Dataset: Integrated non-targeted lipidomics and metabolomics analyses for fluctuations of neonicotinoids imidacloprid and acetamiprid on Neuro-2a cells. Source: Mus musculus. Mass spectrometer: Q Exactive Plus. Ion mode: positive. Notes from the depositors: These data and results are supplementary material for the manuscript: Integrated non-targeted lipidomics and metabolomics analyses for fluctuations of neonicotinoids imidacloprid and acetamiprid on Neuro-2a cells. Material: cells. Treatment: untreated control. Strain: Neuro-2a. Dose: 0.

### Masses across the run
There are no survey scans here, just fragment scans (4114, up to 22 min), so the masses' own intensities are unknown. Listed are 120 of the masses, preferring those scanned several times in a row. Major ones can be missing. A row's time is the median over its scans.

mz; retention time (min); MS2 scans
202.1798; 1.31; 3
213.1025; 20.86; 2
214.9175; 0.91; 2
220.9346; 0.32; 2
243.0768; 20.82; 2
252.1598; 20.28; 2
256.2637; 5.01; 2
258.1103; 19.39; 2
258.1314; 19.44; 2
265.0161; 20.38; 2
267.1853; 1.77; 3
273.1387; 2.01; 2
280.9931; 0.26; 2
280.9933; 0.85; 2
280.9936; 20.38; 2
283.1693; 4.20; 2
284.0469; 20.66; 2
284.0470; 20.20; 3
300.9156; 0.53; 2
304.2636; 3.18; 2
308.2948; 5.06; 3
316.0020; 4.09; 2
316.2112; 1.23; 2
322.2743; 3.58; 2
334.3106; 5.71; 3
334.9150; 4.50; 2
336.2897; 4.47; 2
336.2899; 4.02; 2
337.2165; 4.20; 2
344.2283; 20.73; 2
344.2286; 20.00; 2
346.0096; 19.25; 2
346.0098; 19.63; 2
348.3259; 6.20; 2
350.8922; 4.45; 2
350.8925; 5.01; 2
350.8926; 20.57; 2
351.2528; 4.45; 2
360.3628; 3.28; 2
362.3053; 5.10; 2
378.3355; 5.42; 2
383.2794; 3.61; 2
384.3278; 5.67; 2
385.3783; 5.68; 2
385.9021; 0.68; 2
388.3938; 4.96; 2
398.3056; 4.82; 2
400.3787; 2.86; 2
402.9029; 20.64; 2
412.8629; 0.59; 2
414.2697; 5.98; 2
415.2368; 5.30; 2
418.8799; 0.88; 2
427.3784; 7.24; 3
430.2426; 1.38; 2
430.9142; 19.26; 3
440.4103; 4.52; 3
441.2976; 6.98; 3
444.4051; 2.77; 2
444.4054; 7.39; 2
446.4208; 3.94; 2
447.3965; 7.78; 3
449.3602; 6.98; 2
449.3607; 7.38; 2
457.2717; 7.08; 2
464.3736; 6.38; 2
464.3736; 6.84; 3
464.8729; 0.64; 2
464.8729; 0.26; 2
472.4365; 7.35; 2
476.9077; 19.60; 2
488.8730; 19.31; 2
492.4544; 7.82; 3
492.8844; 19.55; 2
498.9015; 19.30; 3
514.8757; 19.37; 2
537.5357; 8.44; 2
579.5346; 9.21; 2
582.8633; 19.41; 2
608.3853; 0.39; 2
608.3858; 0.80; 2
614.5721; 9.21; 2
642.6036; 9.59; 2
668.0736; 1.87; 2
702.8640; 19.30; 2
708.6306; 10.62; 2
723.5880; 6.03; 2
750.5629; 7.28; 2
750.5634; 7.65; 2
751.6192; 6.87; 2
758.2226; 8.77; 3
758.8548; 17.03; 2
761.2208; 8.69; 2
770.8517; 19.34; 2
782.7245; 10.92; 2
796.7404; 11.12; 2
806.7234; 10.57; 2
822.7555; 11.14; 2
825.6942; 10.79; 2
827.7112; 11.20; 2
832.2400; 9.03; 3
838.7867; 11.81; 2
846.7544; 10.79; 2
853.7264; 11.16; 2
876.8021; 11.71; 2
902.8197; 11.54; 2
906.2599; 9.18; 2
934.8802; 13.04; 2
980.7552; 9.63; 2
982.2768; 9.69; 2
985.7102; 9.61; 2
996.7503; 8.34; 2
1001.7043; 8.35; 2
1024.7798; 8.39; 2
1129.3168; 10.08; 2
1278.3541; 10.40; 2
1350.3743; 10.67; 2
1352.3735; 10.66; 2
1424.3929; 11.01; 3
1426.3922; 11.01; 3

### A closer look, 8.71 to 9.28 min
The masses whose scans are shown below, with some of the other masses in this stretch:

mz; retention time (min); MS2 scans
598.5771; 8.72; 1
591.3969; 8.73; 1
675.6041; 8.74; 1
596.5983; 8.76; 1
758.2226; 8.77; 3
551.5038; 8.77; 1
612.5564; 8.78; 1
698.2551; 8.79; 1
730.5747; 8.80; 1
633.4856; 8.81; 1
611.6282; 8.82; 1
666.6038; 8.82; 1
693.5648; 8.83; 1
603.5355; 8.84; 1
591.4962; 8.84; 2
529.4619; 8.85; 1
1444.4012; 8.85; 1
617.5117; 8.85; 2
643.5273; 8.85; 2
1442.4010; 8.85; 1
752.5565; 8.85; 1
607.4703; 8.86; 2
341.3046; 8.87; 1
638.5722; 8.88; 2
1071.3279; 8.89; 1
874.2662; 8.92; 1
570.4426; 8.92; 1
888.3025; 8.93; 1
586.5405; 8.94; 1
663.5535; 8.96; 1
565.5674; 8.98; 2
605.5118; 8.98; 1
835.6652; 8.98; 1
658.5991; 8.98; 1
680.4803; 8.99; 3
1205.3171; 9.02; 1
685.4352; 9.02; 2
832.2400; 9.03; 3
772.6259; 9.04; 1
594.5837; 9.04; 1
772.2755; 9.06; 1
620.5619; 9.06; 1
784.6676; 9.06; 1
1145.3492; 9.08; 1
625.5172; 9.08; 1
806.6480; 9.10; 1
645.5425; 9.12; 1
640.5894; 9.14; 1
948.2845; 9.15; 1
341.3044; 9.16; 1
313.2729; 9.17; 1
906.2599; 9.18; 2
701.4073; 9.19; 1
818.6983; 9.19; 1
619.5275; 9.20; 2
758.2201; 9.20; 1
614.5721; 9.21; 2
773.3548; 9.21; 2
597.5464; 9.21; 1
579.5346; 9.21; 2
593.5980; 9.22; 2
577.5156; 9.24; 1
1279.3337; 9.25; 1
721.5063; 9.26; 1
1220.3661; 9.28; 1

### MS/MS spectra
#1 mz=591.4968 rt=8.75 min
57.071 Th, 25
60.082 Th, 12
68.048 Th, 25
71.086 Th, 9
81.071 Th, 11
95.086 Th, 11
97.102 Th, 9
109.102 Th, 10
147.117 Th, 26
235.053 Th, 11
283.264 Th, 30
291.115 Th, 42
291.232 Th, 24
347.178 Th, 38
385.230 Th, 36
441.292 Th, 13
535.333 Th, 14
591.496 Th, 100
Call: Ion formula C35H68NaO5+; adduct and structure open. This scan alone may not settle the call.

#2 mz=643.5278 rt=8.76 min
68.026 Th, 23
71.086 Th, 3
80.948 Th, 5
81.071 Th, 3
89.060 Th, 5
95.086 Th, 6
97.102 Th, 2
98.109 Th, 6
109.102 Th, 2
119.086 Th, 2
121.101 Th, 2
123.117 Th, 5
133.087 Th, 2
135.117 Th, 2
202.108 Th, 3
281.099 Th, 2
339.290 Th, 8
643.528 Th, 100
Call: Best ion formula, uncertain: C39H72NaO5+. This scan alone may not settle the call.
Annotated peaks:
- 643.528: precursor
- 339.290: C21H39O3+
- 135.117: C10H15+
- 121.101: C9H13+
- 119.086: C9H11+
- 109.102: C8H13+
- 97.102: C7H13+
- 95.086: C7H11+
- 81.071: C6H9+
- 71.086: C5H11+

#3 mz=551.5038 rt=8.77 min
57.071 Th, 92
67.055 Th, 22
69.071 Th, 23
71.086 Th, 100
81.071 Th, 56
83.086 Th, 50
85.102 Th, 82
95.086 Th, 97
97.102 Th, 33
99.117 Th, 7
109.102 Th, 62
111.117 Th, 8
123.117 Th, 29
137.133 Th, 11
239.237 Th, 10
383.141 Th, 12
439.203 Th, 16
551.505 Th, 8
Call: Best ion formula, uncertain: C35H67O4+.
Annotated peaks:
- 551.505: precursor
- 239.237: C16H31O+
- 137.133: C10H17+
- 111.117: C8H15+
- 109.102: C8H13+
- 99.117: C7H15+
- 97.102: C7H13+
- 95.086: C7H11+
- 85.102: C6H13+
- 83.086: C6H11+
- 81.071: C6H9+
- 71.086: C5H11+
- 69.071: C5H9+
- 67.055: C5H7+
- 57.071: C4H9+

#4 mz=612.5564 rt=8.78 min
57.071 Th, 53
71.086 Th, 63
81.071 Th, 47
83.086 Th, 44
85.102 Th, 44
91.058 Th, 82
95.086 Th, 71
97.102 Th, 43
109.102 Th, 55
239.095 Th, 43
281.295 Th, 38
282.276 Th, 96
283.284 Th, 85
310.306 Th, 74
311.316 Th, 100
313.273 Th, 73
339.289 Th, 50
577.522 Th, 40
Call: Ion formula C37H74NO5+; adduct and structure open.

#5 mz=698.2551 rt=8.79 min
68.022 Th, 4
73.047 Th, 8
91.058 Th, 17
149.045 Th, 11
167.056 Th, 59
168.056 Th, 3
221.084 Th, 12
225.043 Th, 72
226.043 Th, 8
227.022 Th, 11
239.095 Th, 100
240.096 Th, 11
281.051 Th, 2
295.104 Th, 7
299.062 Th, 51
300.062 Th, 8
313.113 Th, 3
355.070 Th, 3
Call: Likely siloxane background ion.

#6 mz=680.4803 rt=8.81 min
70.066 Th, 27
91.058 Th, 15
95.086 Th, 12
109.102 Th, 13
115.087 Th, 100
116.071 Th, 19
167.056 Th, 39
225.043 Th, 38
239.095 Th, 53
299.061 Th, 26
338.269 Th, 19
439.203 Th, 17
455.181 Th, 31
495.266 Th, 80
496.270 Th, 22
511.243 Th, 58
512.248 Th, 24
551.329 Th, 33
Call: Best ion formula, uncertain: C42H67NO4P+. Another ion of the same compound would help confirm this.

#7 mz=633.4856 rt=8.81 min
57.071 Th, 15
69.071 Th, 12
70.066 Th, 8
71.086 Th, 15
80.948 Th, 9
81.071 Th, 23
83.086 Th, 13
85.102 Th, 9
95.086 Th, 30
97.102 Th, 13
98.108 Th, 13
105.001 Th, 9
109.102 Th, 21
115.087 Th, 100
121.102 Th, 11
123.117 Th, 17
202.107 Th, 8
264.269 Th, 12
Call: Best ion formula, uncertain: C37H70KO5+. Another ion of the same compound would help confirm this.
Annotated peaks:
- 121.102: C9H13+
- 109.102: C8H13+
- 97.102: C7H13+
- 95.086: C7H11+
- 85.102: C6H13+
- 83.086: C6H11+
- 81.071: C6H9+
- 71.086: C5H11+
- 69.071: C5H9+
- 57.071: C4H9+

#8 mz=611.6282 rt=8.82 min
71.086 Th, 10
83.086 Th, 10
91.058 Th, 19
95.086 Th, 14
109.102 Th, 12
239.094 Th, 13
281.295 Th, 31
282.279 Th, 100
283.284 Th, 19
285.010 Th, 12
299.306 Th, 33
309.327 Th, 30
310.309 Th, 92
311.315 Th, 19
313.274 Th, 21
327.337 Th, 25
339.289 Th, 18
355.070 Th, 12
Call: By mass alone: 109.102 C8H13+, 95.086 C7H11+, 83.086 C6H11+, 71.086 C5H11+.

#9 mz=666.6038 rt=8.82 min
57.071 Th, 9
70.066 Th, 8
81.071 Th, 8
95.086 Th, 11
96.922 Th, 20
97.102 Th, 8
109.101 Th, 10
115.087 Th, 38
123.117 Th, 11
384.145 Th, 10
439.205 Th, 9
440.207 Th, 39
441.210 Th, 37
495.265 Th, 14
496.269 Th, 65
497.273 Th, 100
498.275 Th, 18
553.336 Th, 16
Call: By mass alone: 115.087 C5H11N2O+, 109.101 C8H13+, 97.102 C7H13+, 95.086 C7H11+, 81.071 C6H9+, 70.066 C4H8N+, 57.071 C4H9+.

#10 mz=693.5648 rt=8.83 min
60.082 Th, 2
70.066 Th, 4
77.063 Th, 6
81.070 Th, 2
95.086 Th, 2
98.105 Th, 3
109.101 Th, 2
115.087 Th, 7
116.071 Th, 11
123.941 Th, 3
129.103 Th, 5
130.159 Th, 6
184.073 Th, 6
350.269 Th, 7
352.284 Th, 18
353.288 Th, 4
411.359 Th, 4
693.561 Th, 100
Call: By mass alone: 130.159 C8H20N+, 129.103 C6H13N2O+, 116.071 C5H10NO2+, 115.087 C5H11N2O+, 109.101 C8H13+, 95.086 C7H11+, 81.070 C6H9+, 70.066 C4H8N+, 60.082 C3H10N+.

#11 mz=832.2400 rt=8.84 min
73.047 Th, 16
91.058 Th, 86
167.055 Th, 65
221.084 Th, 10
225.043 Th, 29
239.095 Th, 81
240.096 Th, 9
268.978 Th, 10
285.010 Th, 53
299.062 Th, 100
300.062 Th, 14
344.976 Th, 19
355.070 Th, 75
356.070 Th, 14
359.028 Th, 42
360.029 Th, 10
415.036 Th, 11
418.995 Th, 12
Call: Likely siloxane background ion.

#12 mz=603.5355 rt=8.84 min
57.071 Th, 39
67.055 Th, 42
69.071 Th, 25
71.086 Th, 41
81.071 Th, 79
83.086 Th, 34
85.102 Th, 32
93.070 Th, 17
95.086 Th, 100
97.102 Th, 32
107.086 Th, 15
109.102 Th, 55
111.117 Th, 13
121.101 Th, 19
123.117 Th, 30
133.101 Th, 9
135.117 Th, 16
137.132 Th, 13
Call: Best ion formula, uncertain: C39H71O4+.
Annotated peaks:
- 137.132: C10H17+
- 135.117: C10H15+
- 133.101: C10H13+
- 121.101: C9H13+
- 111.117: C8H15+
- 109.102: C8H13+
- 107.086: C8H11+
- 97.102: C7H13+
- 95.086: C7H11+
- 93.070: C7H9+
- 85.102: C6H13+
- 83.086: C6H11+
- 81.071: C6H9+
- 71.086: C5H11+
- 69.071: C5H9+
- 67.055: C5H7+
- 57.071: C4H9+

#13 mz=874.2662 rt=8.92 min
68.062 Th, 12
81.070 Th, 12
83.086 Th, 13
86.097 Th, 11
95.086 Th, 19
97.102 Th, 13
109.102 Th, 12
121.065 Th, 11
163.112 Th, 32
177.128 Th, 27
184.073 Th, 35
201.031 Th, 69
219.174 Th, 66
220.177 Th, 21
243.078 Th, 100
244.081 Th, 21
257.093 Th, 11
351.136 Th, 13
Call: By mass alone: 109.102 C8H13+, 97.102 C7H13+, 95.086 C7H11+, 86.097 C5H12N+, 83.086 C6H11+, 81.070 C6H9+.

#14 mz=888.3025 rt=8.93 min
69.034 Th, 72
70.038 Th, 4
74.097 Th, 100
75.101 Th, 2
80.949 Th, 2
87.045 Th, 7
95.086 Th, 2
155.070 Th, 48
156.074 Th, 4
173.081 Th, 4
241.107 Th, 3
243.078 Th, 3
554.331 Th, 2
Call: By mass alone: 87.045 C4H7O2+, 74.097 C4H12N+, 69.034 C4H5O+.

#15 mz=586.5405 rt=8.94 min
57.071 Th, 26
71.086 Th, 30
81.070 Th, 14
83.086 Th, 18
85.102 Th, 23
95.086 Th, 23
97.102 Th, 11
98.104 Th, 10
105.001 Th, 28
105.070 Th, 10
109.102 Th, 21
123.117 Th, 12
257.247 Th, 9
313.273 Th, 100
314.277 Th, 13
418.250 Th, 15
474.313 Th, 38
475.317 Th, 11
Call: Lipid: DG 16:0_16:0 (C35H68O5, [M+NH4]+).
Annotated peaks:
- 257.247: C16H33O2+
- 109.102: C8H13+
- 105.070: C8H9+
- 97.102: C7H13+
- 95.086: C7H11+
- 85.102: C6H13+
- 83.086: C6H11+
- 81.070: C6H9+
- 71.086: C5H11+
- 57.071: C4H9+

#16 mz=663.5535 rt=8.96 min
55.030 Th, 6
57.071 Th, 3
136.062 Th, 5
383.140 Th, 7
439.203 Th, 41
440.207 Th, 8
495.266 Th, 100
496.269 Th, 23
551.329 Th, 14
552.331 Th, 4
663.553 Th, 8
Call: Ion formula C39H76NaO6+; adduct and structure open. Another ion of the same compound would help confirm this. Some main peaks are unassigned, so the spectrum may be mixed.

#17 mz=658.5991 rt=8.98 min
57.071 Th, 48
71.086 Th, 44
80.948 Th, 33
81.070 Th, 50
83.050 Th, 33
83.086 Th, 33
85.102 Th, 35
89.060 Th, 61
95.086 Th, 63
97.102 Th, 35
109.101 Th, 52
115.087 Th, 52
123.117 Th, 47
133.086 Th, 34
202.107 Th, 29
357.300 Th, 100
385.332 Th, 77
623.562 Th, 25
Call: Best ion formula, uncertain: C39H80NO6+. Another ion of the same compound would help confirm this.
Annotated peaks:
- 623.562: C39H75O5+ (loss of H2O + NH3)
- 385.332: C23H45O4+
- 357.300: C21H41O4+
- 202.107: C9H16NO4+
- 109.101: C8H13+
- 97.102: C7H13+
- 95.086: C7H11+
- 85.102: C6H13+
- 83.086: C6H11+
- 83.050: C5H7O+
- 81.070: C6H9+
- 71.086: C5H11+
- 57.071: C4H9+

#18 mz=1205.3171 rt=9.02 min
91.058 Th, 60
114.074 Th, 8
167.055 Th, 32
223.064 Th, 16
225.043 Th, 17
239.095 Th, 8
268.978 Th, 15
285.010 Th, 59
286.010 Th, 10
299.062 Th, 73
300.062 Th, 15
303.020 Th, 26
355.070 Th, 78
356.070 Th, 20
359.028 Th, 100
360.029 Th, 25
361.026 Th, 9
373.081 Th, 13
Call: Likely siloxane background ion.

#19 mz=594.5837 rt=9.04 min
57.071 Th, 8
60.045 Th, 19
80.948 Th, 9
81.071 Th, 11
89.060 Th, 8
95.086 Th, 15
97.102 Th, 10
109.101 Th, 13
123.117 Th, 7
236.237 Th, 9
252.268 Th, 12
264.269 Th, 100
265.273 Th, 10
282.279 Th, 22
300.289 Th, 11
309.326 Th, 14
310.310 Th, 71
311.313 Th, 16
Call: [M+H]+ of Cer 18:1;O2/20:0, C38H75NO3 (rule-based lipid annotation).
Annotated peaks:
- 282.279: C18H36NO+
- 264.269: C18H34N+
- 109.101: C8H13+
- 97.102: C7H13+
- 95.086: C7H11+
- 81.071: C6H9+
- 60.045: C2H6NO+
- 57.071: C4H9+

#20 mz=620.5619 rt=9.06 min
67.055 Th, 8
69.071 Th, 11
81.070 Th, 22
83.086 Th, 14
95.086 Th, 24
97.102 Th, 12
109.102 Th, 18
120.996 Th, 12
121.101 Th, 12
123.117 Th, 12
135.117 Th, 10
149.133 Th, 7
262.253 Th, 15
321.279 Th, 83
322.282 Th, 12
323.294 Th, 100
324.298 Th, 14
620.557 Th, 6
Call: Likely formula C39H70O4 ([M+NH4]+, ion C39H74NO4+).
Annotated peaks:
- 620.557: precursor
- 323.294: C21H39O2+
- 321.279: C21H37O2+
- 262.253: C18H32N+
- 149.133: C11H17+
- 135.117: C10H15+
- 121.101: C9H13+
- 109.102: C8H13+
- 97.102: C7H13+
- 95.086: C7H11+
- 83.086: C6H11+
- 81.070: C6H9+
- 69.071: C5H9+
- 67.055: C5H7+
Chance of each structure for C39H70O4 [M+NH4]+:
- CCCCCC=CCC=CCCCCCCCC(=O)OCCCOC(=O)CCCCCCCC=CCCCCCCCC (0.14)
- CCCCCC=CCC=CCCCCCCCC(=O)OC(C)COC(=O)CCCCCCCC=CCCCCCCCC (in silico) (0.11)
- other (0.75)

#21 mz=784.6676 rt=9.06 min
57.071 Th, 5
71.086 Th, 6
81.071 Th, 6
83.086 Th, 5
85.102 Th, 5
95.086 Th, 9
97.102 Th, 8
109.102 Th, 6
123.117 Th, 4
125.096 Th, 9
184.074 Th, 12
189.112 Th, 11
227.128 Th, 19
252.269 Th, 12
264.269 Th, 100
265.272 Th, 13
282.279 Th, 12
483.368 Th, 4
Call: The fragments point to hexosylceramide: HexCer 18:1;O2/22:0, C46H89NO8, [M+H]+. Double-bond positions are not determined.
Annotated peaks:
- 483.368: C28H51O6+
- 282.279: C18H36NO+
- 264.269: C18H34N+
- 252.269: C17H34N+
- 227.128: C12H19O4+
- 189.112: C9H17O4+
- 125.096: C8H13O+
- 109.102: C8H13+
- 97.102: C7H13+
- 95.086: C7H11+
- 85.102: C6H13+
- 83.086: C6H11+
- 81.071: C6H9+
- 71.086: C5H11+
- 57.071: C4H9+

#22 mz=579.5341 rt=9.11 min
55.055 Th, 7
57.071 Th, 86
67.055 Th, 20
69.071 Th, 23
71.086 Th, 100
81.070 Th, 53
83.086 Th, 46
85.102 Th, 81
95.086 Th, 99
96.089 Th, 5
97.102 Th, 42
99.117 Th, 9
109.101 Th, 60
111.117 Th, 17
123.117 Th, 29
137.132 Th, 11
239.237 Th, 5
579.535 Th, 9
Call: Ion formula C37H71O4+; adduct and structure open. Class: Glycerolipids.
Annotated peaks:
- 579.535: precursor
- 137.132: C10H17+
- 111.117: C8H15+
- 109.101: C8H13+
- 99.117: C7H15+
- 97.102: C7H13+
- 95.086: C7H11+
- 85.102: C6H13+
- 83.086: C6H11+
- 81.070: C6H9+
- 71.086: C5H11+
- 69.071: C5H9+
- 67.055: C5H7+
- 57.071: C4H9+
- 55.055: C4H7+

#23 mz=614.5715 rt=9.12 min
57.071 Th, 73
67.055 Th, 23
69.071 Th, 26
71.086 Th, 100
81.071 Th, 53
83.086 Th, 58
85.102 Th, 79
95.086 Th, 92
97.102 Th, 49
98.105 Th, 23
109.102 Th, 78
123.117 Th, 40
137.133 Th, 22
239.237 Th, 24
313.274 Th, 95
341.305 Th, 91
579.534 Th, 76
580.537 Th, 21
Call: DG 16:0_18:0, C37H72O5, [M+NH4]+; diacylglycerol by its class-specific fragments.
Annotated peaks:
- 313.274: C19H37O3+
- 239.237: C16H31O+
- 137.133: C10H17+
- 109.102: C8H13+
- 97.102: C7H13+
- 95.086: C7H11+
- 85.102: C6H13+
- 83.086: C6H11+
- 81.071: C6H9+
- 71.086: C5H11+
- 69.071: C5H9+
- 67.055: C5H7+
- 57.071: C4H9+

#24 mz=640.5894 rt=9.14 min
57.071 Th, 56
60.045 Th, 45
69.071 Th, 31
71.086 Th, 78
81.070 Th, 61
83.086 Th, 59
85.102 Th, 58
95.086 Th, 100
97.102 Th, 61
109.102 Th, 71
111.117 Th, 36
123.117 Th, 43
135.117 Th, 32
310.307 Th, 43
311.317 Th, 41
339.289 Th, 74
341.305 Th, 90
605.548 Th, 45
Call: Ion formula C39H78NO5+; adduct and structure open. Class: Glycerolipids.
Annotated peaks:
- 339.289: C21H39O3+
- 135.117: C10H15+
- 111.117: C8H15+
- 109.102: C8H13+
- 97.102: C7H13+
- 95.086: C7H11+
- 85.102: C6H13+
- 83.086: C6H11+
- 81.070: C6H9+
- 71.086: C5H11+
- 69.071: C5H9+
- 57.071: C4H9+

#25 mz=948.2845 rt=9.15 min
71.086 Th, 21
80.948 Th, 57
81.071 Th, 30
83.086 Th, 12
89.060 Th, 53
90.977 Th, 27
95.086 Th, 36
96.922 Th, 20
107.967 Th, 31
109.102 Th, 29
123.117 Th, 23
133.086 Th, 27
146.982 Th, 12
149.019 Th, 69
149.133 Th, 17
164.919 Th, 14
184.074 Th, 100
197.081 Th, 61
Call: By mass alone: 149.133 C11H17+, 109.102 C8H13+, 95.086 C7H11+, 89.060 C4H9O2+, 83.086 C6H11+, 81.071 C6H9+, 71.086 C5H11+.

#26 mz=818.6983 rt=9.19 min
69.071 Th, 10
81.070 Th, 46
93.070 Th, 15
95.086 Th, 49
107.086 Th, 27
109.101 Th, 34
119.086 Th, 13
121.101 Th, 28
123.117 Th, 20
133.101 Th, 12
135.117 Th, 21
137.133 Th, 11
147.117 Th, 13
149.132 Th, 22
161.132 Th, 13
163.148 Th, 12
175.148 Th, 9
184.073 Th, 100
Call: Level 3: PC O-39:0 | C47H96NO7P | [M+H]+.
Annotated peaks:
- 184.073: C5H15NO4P+
- 175.148: C13H19+
- 163.148: C12H19+
- 161.132: C12H17+
- 149.132: C11H17+
- 147.117: C11H15+
- 137.133: C10H17+
- 135.117: C10H15+
- 133.101: C10H13+
- 121.101: C9H13+
- 119.086: C9H11+
- 109.101: C8H13+
- 107.086: C8H11+
- 95.086: C7H11+
- 93.070: C7H9+
- 81.070: C6H9+
- 69.071: C5H9+

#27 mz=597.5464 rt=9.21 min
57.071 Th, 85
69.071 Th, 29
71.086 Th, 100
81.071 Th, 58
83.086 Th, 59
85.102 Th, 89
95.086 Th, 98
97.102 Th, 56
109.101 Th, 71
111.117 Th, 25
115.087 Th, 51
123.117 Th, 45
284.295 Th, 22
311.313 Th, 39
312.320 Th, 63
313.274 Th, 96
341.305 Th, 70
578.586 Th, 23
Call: Appears at about the same time as scan 23, and together they fit one molecule, C37H72O5, as [M+NH4]+ there and [M+H]+ here. From this scan alone: By mass alone: 115.087 C5H11N2O+, 111.117 C8H15+, 109.101 C8H13+, 97.102 C7H13+, 95.086 C7H11+, 85.102 C6H13+, 83.086 C6H11+, 81.071 C6H9+, 71.086 C5H11+, 69.071 C5H9+, 57.071 C4H9+.

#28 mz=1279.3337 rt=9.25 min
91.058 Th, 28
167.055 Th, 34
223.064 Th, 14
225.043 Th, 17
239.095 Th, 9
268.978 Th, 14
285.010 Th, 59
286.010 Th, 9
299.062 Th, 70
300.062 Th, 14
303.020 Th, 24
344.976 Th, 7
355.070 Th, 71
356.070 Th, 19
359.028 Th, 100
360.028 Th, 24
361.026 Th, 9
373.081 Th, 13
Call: Likely siloxane background ion.

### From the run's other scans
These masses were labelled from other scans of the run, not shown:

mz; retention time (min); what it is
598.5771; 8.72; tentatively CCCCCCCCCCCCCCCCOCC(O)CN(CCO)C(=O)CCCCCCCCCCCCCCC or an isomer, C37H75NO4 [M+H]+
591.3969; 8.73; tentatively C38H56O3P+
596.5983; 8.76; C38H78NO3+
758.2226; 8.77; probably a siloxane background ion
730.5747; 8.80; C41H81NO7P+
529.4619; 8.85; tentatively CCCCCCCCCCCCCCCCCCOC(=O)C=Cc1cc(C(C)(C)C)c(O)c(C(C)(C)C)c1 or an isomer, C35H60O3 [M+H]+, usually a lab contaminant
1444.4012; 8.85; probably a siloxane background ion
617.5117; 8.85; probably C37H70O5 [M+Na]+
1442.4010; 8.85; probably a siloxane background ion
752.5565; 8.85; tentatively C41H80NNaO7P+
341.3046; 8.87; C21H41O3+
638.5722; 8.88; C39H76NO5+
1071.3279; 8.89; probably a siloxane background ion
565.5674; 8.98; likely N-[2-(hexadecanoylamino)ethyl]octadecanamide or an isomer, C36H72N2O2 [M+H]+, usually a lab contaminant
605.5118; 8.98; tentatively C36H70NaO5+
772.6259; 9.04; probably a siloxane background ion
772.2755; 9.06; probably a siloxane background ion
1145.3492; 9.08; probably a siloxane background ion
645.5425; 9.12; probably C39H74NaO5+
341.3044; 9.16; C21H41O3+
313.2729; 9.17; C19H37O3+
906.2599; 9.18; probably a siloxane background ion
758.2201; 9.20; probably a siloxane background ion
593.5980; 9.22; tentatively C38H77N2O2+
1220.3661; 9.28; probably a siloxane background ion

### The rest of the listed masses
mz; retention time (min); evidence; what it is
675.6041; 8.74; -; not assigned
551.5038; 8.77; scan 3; tentatively C35H67O4+
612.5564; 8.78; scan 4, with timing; probably [M+NH4]+ of the molecule that gives 617.5117 (C37H70O5)
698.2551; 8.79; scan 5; probably a siloxane background ion
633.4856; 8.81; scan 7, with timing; probably [M+K]+ of the molecule that gives 617.5117 (C37H70O5)
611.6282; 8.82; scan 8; not assigned
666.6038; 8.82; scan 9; not assigned
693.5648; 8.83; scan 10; not assigned
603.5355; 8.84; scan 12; tentatively C39H71O4+
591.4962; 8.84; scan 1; probably C35H68NaO5+
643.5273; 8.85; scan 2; tentatively C39H72NaO5+
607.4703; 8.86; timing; probably [M+K]+ of the molecule that gives 586.5405 (DG 16:0_16:0)
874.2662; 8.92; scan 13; not assigned
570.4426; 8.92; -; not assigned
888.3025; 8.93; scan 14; not assigned
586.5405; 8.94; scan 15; DG 16:0_16:0, C35H68O5 [M+NH4]+
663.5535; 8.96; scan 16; probably C39H76NaO6+ (the spectrum may be mixed)
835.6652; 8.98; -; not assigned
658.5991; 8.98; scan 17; tentatively C39H80NO6+
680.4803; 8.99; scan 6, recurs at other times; tentatively C42H67NO4P+ (perhaps background, or a peak's tail)
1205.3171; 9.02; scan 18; probably a siloxane background ion
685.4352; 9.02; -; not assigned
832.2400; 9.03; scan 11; probably a siloxane background ion
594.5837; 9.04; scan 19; Cer 18:1;O2/20:0, C38H75NO3 [M+H]+
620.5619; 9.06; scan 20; probably C39H70O4 [M+NH4]+
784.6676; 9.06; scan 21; HexCer 18:1;O2/22:0, C46H89NO8 [M+H]+
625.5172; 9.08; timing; probably [M+Na]+ of the molecule that gives 620.5619 (C39H70O4)
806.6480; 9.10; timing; probably [M+Na]+ of the molecule that gives 784.6676 (HexCer 18:1;O2/22:0)
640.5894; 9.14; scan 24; C39H78NO5+
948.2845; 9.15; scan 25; not assigned
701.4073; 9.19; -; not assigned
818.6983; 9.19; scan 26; PC O-39:0, C47H96NO7P [M+H]+
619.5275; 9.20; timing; probably [M+Na]+ of the molecule that gives 614.5721 (DG 16:0_18:0)
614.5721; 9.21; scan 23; DG 16:0_18:0, C37H72O5 [M+NH4]+
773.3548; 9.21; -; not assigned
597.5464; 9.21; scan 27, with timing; probably [M+H]+ of the molecule that gives 614.5721 (DG 16:0_18:0)
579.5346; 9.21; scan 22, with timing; probably [M+H-H2O]+ of the molecule that gives 614.5721 (DG 16:0_18:0)
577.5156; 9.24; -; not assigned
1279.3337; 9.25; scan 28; probably a siloxane background ion
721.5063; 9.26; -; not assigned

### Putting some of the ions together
- At 8.85 min, 3 masses probably come from one molecule, C37H70O5: 617.5117 [M+Na]+, 612.5564 [M+NH4]+ and 633.4856 [M+K]+.
- At 8.94 min, 2 masses probably come from one molecule, DG 16:0_16:0 (C35H68O5): 586.5405 [M+NH4]+ and 607.4703 [M+K]+.
- At 9.06 min, 2 masses probably come from one molecule, C39H70O4: 620.5619 [M+NH4]+ and 625.5172 [M+Na]+.
- At 9.06 min, 2 masses probably come from one molecule, HexCer 18:1;O2/22:0 (C46H89NO8): 784.6676 [M+H]+ and 806.6480 [M+Na]+.
- At 9.21 min, 4 masses probably come from one molecule, DG 16:0_18:0 (C37H72O5): 614.5721 [M+NH4]+, 597.5464 [M+H]+, 619.5275 [M+Na]+ and 579.5346 [M+H-H2O]+.